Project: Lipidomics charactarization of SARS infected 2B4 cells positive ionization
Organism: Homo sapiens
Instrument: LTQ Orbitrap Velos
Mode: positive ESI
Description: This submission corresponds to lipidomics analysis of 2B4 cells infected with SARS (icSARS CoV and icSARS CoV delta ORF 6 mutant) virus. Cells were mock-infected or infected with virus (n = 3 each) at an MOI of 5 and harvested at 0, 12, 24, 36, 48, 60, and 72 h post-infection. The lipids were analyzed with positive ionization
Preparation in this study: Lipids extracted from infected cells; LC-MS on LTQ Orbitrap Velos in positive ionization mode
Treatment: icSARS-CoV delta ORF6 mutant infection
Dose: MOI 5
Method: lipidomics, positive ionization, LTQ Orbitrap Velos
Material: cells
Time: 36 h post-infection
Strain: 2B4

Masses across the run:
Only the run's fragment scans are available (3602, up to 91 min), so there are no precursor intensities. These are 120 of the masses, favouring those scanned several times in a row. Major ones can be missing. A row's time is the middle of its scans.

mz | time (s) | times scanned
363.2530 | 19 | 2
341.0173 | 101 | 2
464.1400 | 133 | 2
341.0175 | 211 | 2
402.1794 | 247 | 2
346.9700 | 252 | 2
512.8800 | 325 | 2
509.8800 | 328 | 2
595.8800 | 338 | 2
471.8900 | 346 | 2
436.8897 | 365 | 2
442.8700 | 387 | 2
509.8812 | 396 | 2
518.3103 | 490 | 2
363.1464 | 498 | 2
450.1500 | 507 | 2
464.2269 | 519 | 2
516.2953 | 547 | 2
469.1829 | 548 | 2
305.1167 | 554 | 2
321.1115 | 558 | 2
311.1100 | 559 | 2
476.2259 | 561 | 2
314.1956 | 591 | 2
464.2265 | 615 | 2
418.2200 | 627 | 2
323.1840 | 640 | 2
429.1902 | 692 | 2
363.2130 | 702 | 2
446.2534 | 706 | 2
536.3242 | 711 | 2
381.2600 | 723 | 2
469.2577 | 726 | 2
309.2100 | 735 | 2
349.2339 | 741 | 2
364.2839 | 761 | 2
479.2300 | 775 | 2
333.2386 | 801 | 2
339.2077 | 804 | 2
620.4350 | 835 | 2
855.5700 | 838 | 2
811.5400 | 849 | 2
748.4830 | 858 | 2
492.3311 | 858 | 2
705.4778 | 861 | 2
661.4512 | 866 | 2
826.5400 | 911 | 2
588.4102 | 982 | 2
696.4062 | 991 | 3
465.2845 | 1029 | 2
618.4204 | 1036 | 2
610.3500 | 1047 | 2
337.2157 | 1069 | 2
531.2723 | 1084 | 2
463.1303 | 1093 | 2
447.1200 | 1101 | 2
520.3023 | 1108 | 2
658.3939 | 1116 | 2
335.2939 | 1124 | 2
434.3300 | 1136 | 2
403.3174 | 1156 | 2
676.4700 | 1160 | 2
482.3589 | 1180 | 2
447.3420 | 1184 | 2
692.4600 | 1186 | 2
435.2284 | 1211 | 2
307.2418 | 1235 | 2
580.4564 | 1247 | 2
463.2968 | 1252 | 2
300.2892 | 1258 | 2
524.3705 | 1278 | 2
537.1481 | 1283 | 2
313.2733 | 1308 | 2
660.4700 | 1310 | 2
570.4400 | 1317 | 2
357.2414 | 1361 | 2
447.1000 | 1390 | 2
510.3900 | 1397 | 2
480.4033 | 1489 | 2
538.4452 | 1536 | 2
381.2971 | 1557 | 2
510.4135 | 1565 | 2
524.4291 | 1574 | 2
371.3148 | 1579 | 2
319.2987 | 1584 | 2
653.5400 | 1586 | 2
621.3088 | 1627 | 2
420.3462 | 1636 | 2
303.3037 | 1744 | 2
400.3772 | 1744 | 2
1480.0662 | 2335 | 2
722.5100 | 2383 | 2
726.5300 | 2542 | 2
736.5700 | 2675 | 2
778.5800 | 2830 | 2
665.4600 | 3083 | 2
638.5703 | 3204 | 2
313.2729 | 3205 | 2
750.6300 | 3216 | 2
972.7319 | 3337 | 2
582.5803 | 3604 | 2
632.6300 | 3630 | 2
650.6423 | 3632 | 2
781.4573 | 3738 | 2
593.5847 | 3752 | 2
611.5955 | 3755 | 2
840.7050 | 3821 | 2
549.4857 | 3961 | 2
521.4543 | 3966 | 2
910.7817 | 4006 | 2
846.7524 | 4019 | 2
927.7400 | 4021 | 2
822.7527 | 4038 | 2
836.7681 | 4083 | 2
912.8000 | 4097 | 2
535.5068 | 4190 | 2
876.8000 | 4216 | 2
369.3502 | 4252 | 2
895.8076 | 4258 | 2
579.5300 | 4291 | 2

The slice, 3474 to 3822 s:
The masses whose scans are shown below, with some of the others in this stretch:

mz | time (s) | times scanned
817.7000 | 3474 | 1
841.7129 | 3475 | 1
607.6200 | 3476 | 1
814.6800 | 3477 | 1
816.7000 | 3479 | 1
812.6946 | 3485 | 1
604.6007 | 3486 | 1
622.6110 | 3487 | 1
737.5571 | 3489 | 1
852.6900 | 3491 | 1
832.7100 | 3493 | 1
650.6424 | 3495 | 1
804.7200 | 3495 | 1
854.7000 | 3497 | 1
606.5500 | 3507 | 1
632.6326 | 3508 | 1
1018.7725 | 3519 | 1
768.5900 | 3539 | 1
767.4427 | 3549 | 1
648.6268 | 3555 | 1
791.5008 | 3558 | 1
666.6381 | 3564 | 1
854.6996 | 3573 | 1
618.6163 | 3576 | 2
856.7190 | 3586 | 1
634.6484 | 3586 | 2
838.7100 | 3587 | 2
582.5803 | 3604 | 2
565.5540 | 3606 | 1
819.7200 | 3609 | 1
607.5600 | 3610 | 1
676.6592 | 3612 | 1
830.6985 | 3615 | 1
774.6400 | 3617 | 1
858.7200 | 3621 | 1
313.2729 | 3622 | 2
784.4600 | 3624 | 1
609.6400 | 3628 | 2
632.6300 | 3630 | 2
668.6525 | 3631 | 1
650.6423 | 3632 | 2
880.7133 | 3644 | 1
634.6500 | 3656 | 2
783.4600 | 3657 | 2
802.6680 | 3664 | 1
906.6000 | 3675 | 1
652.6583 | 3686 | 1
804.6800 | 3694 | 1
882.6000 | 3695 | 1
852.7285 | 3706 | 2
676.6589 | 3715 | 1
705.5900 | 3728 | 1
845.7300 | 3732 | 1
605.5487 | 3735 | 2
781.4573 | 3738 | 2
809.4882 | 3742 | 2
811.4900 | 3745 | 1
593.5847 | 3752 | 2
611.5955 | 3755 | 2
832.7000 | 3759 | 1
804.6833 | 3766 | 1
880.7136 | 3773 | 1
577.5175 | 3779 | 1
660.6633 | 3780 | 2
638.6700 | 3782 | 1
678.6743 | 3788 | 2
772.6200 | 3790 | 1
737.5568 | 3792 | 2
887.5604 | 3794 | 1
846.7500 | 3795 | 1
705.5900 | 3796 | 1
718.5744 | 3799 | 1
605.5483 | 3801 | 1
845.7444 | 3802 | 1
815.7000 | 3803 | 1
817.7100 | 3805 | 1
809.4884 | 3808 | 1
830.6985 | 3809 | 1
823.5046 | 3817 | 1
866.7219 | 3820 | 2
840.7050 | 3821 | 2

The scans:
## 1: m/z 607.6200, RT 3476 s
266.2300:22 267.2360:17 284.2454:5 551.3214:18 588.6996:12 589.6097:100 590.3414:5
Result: Ion formula probably C40H80NO2+. What was isolated is the M+1 isotope of that ion.

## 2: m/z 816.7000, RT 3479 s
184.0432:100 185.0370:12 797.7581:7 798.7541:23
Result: Ion formula probably C47H96N2O6P+. What was isolated is the M+1 isotope of that ion.

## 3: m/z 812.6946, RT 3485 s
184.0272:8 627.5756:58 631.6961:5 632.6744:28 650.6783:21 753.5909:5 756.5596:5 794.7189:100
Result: Ion formula probably C48H94NO8+.

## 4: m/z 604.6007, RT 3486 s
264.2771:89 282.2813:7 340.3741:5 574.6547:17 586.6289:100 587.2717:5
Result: Ion formula probably C40H78NO2+. Much of the strong signal is not assigned to this ion.

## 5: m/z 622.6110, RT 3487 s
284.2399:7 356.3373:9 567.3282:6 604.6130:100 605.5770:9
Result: Ion formula probably C40H80NO3+. A better scan would help confirm this.

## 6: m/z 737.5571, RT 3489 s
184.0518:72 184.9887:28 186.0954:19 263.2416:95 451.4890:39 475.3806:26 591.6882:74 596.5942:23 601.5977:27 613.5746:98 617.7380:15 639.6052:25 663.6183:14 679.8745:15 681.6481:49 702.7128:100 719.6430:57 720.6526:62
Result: Ion formula probably C42H78N2O6P+. A better scan would help confirm this. Much of the strong signal is not assigned to this ion.

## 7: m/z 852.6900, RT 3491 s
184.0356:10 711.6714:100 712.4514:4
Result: Likely the lipid HexCer 42:0;O3 (C48H95NO9, [M+Na]+). Another ion of the same compound would help confirm this.
Fragment ions:
- 184.0356 C8H8O5+•

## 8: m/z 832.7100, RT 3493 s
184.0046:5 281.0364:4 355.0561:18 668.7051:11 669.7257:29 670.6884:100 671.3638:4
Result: Tentatively the lipid HexCer 42:0;O3 (C48H95NO9, [M+H]+). What was isolated is the M+2 isotope of that ion.

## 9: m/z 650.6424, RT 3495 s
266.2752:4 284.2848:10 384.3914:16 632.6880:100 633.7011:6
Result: Composition C42H84NO3+; not identified further. A better scan would help confirm this.

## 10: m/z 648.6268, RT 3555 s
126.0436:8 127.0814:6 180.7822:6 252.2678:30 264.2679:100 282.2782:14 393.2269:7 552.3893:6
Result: [M+H]+ of Cer 18:1;O2/24:1, C42H81NO3 (rule-based lipid annotation).
Fragment ions:
- 252.2678 C17H34N+
- 264.2679 C18H34N+
- 282.2782 C18H36NO+

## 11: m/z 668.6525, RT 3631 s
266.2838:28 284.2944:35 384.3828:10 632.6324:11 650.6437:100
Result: Ion C42H86NO4+, likely [M+H]+ of C42H85NO4; structure open. Likely class: Sphingolipids.
Fragment ions:
- 266.2838 C18H36N+
- 284.2944 C18H38NO+
- 384.3828 C24H50NO2+
- 632.6324 C42H82NO2+ loss of 2 H2O
- 650.6437 C42H84NO3+ loss of H2O

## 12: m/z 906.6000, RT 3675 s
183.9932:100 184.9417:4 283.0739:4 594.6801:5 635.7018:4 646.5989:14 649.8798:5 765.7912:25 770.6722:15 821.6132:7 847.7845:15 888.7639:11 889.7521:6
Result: Ion formula probably C47H87NO13P+. What was isolated is the M+2 isotope of that ion.

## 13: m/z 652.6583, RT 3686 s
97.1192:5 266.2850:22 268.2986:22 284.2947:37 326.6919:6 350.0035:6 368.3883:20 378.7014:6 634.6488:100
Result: C42H85NO3, seen as [M+H]+: Cer 42:0;O2. Sum composition; the individual chains are not resolved. Class: ceramide.
Fragment ions:
- 266.2850 C18H36N+
- 268.2986 C18H38N+
- 284.2947 C18H38NO+
- 368.3883 C24H50NO+
- 634.6488 C42H84NO2+ loss of H2O

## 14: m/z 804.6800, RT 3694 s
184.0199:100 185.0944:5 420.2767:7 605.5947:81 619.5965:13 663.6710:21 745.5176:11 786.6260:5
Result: Ion formula probably C46H95NO7P+. A better scan would help confirm this.

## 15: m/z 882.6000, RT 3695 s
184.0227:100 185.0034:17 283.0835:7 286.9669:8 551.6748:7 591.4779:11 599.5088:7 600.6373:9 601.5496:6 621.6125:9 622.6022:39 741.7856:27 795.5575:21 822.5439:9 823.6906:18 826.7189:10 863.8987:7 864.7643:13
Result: Ion formula probably C45H89NO13P+. Another ion of the same compound would help confirm this.

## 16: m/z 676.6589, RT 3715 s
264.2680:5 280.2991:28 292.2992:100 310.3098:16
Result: Ion C44H86NO3+, likely [M+H]+ of C44H85NO3; structure open. Likely class: Sphingolipids.
Fragment ions:
- 264.2680 C18H34N+
- 280.2991 C19H38N+
- 292.2992 C20H38N+
- 310.3098 C20H40NO+

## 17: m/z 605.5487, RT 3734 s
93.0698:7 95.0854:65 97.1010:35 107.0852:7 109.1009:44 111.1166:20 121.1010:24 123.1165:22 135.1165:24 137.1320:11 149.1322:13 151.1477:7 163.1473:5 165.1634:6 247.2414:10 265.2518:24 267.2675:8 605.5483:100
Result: Ion C39H73O4+, likely [M+H-H2O]+ of C39H74O5; structure open. Likely class: Glycerolipids.
Fragment ions:
- 93.0698 C7H9+
- 95.0854 C7H11+
- 97.1010 C7H13+
- 107.0852 C8H11+
- 109.1009 C8H13+
- 111.1166 C8H15+
- 121.1010 C9H13+
- 123.1165 C9H15+
- 135.1165 C10H15+
- 137.1320 C10H17+
- 149.1322 C11H17+
- 151.1477 C11H19+
- 163.1473 C12H19+
- 165.1634 C12H21+
- 247.2414 C18H31+
- 265.2518 C18H33O+
- 267.2675 C18H35O+
- 605.5483 C39H73O4+ (precursor)

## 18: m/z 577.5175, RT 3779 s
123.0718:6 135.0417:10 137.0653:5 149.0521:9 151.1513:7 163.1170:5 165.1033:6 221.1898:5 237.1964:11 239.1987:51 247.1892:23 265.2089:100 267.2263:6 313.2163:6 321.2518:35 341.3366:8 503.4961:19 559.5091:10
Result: Ion formula probably C37H69O4+. A better scan would help confirm this.

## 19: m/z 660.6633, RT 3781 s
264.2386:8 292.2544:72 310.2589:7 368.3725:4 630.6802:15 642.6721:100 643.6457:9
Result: Composition C44H86NO2+; not identified further. A better scan would help confirm this. Much of the strong signal is not assigned to this ion.

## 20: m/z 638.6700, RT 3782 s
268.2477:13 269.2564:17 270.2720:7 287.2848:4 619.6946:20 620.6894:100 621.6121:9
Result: Reads as inorganic or metal-containing ion. A better scan would help confirm this.

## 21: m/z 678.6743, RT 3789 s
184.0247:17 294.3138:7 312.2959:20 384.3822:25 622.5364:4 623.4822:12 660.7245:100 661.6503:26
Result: Ion formula probably C44H88NO3+.

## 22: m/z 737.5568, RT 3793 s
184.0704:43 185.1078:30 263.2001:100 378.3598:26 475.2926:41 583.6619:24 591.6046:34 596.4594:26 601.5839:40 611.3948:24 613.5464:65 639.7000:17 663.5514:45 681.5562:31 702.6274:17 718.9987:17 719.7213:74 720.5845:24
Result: Ion formula probably C42H78N2O6P+. A better scan would help confirm this.

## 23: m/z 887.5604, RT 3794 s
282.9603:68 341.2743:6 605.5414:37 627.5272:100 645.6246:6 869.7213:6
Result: Likely the lipid PI 38:4 (C47H83O13P, [M+H]+).

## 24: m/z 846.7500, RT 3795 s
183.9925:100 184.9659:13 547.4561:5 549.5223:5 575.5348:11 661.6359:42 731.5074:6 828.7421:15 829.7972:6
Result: Ion formula probably C53H100NO6+. A better scan would help confirm this. Much of the strong signal is not assigned to this ion.

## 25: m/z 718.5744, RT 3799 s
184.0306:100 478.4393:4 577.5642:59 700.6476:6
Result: Ion formula probably C40H81NO7P+. A better scan would help confirm this.
Fragment ions:
- 478.4393 C27H61NO3P+

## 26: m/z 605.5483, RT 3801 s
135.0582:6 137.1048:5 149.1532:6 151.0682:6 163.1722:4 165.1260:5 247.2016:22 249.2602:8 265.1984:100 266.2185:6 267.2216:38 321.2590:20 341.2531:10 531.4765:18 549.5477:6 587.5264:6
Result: Composition C39H73O4+; not identified further. A better scan would help confirm this.

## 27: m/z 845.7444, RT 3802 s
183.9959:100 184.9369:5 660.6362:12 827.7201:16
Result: Ion formula probably C49H102N2O6P+. A better scan would help confirm this.

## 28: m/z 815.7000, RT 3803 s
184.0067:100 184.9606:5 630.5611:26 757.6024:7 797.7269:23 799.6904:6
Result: Ion formula probably C47H96N2O6P+. A better scan would help confirm this.

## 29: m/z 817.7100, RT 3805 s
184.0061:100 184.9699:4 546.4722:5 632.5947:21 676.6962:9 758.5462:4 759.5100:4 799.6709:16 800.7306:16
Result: Ion formula probably C47H98N2O6P+. A better scan would help confirm this.

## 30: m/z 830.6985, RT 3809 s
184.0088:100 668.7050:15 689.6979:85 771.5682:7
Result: Composition C48H97NO7P+; not identified further. Likely class: Glycerophospholipids. A better scan would help confirm this.
Fragment ions:
- 668.7050 C47H90N+

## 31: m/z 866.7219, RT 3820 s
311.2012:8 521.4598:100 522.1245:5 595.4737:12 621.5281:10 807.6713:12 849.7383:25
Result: Composition C55H96NO6+; not identified further. A better scan would help confirm this.
Fragment ions:
- 311.2012 C21H27O2+
- 521.4598 C36H59NO+•
- 595.4737 C39H63O4+
- 807.6713 C52H89NO5+•

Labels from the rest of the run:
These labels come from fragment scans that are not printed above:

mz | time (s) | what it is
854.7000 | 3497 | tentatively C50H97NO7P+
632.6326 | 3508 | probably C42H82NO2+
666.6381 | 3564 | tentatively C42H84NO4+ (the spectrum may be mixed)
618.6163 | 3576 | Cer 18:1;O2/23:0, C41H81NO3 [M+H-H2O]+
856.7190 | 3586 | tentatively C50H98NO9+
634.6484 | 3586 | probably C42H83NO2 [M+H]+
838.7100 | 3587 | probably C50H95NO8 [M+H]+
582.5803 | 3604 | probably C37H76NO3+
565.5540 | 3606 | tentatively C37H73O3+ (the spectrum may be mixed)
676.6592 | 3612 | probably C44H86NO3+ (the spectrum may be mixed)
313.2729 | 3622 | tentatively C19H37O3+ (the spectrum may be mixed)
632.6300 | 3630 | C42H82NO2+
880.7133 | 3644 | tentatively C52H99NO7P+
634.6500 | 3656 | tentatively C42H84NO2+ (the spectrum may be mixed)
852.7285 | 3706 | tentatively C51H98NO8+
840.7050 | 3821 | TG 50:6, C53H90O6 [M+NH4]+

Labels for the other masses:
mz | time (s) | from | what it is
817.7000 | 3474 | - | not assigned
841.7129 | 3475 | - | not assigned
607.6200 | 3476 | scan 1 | perhaps an isotope peak of C40H80NO2+
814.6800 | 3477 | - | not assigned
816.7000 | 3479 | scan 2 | perhaps an isotope peak of C47H96N2O6P+
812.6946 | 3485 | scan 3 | tentatively C48H94NO8+
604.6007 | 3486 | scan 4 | tentatively C40H78NO2+ (the spectrum may be mixed)
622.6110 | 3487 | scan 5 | tentatively C40H80NO3+
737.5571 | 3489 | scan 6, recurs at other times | tentatively C42H78N2O6P+ (the spectrum may be mixed) (perhaps background, or a peak's tail)
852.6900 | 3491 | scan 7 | likely HexCer 42:0;O3, C48H95NO9 [M+Na]+
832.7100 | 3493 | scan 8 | perhaps an isotope peak of C48H96NO9+
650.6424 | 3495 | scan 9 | probably C42H84NO3+
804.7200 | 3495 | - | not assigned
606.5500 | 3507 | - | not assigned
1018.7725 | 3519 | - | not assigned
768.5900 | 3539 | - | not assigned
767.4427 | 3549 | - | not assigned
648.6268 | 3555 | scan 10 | Cer 18:1;O2/24:1, C42H81NO3 [M+H]+
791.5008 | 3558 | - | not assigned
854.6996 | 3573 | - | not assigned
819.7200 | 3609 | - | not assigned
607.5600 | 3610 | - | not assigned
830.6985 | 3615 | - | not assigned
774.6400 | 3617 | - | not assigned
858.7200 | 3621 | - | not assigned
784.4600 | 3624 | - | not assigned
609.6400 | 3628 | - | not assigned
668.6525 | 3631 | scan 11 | probably C42H85NO4 [M+H]+
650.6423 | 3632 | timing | probably [M+H-H2O]+ of the molecule that gives 668.6525 (C42H85NO4)
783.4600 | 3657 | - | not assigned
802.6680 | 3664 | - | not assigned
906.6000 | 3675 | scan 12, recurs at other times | perhaps an isotope peak of C47H87NO13P+ (perhaps background, or a peak's tail)
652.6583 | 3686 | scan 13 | putatively Cer 42:0;O2, C42H85NO3 [M+H]+
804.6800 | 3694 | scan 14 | tentatively C46H95NO7P+
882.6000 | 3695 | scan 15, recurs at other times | tentatively C45H89NO13P+ (perhaps background, or a peak's tail)
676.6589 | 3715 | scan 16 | probably C44H85NO3 [M+H]+
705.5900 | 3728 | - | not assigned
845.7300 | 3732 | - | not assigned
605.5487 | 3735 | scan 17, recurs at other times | probably C39H74O5 [M+H-H2O]+ (perhaps background, or a peak's tail)
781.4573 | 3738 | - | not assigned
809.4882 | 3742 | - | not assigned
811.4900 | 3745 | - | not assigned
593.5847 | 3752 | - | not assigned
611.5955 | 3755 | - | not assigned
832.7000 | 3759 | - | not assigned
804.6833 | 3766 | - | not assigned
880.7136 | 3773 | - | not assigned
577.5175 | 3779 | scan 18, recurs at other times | tentatively C37H69O4+ (perhaps background, or a peak's tail)
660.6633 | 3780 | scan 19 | probably C44H86NO2+ (the spectrum may be mixed)
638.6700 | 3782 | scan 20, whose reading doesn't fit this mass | not assigned
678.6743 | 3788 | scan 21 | tentatively C44H88NO3+
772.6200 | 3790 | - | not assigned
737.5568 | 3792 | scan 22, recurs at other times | tentatively C42H78N2O6P+ (perhaps background, or a peak's tail)
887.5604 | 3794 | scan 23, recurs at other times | likely PI 38:4, C47H83O13P [M+H]+ (perhaps background, or a peak's tail)
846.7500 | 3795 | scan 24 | tentatively C53H100NO6+ (the spectrum may be mixed)
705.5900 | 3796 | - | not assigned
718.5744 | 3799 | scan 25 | tentatively C40H81NO7P+
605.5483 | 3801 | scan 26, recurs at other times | probably C39H73O4+ (perhaps background, or a peak's tail)
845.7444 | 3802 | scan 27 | tentatively C49H102N2O6P+
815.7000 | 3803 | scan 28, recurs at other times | tentatively C47H96N2O6P+ (perhaps background, or a peak's tail)
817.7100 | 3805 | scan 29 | tentatively C47H98N2O6P+
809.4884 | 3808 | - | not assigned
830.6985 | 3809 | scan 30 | probably C48H97NO7P+
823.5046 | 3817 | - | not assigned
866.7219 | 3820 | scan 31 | probably C55H96NO6+

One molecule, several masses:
- At 3631 s, 2 masses probably come from one molecule, C42H85NO4: 668.6525 [M+H]+ and 650.6423 [M+H-H2O]+.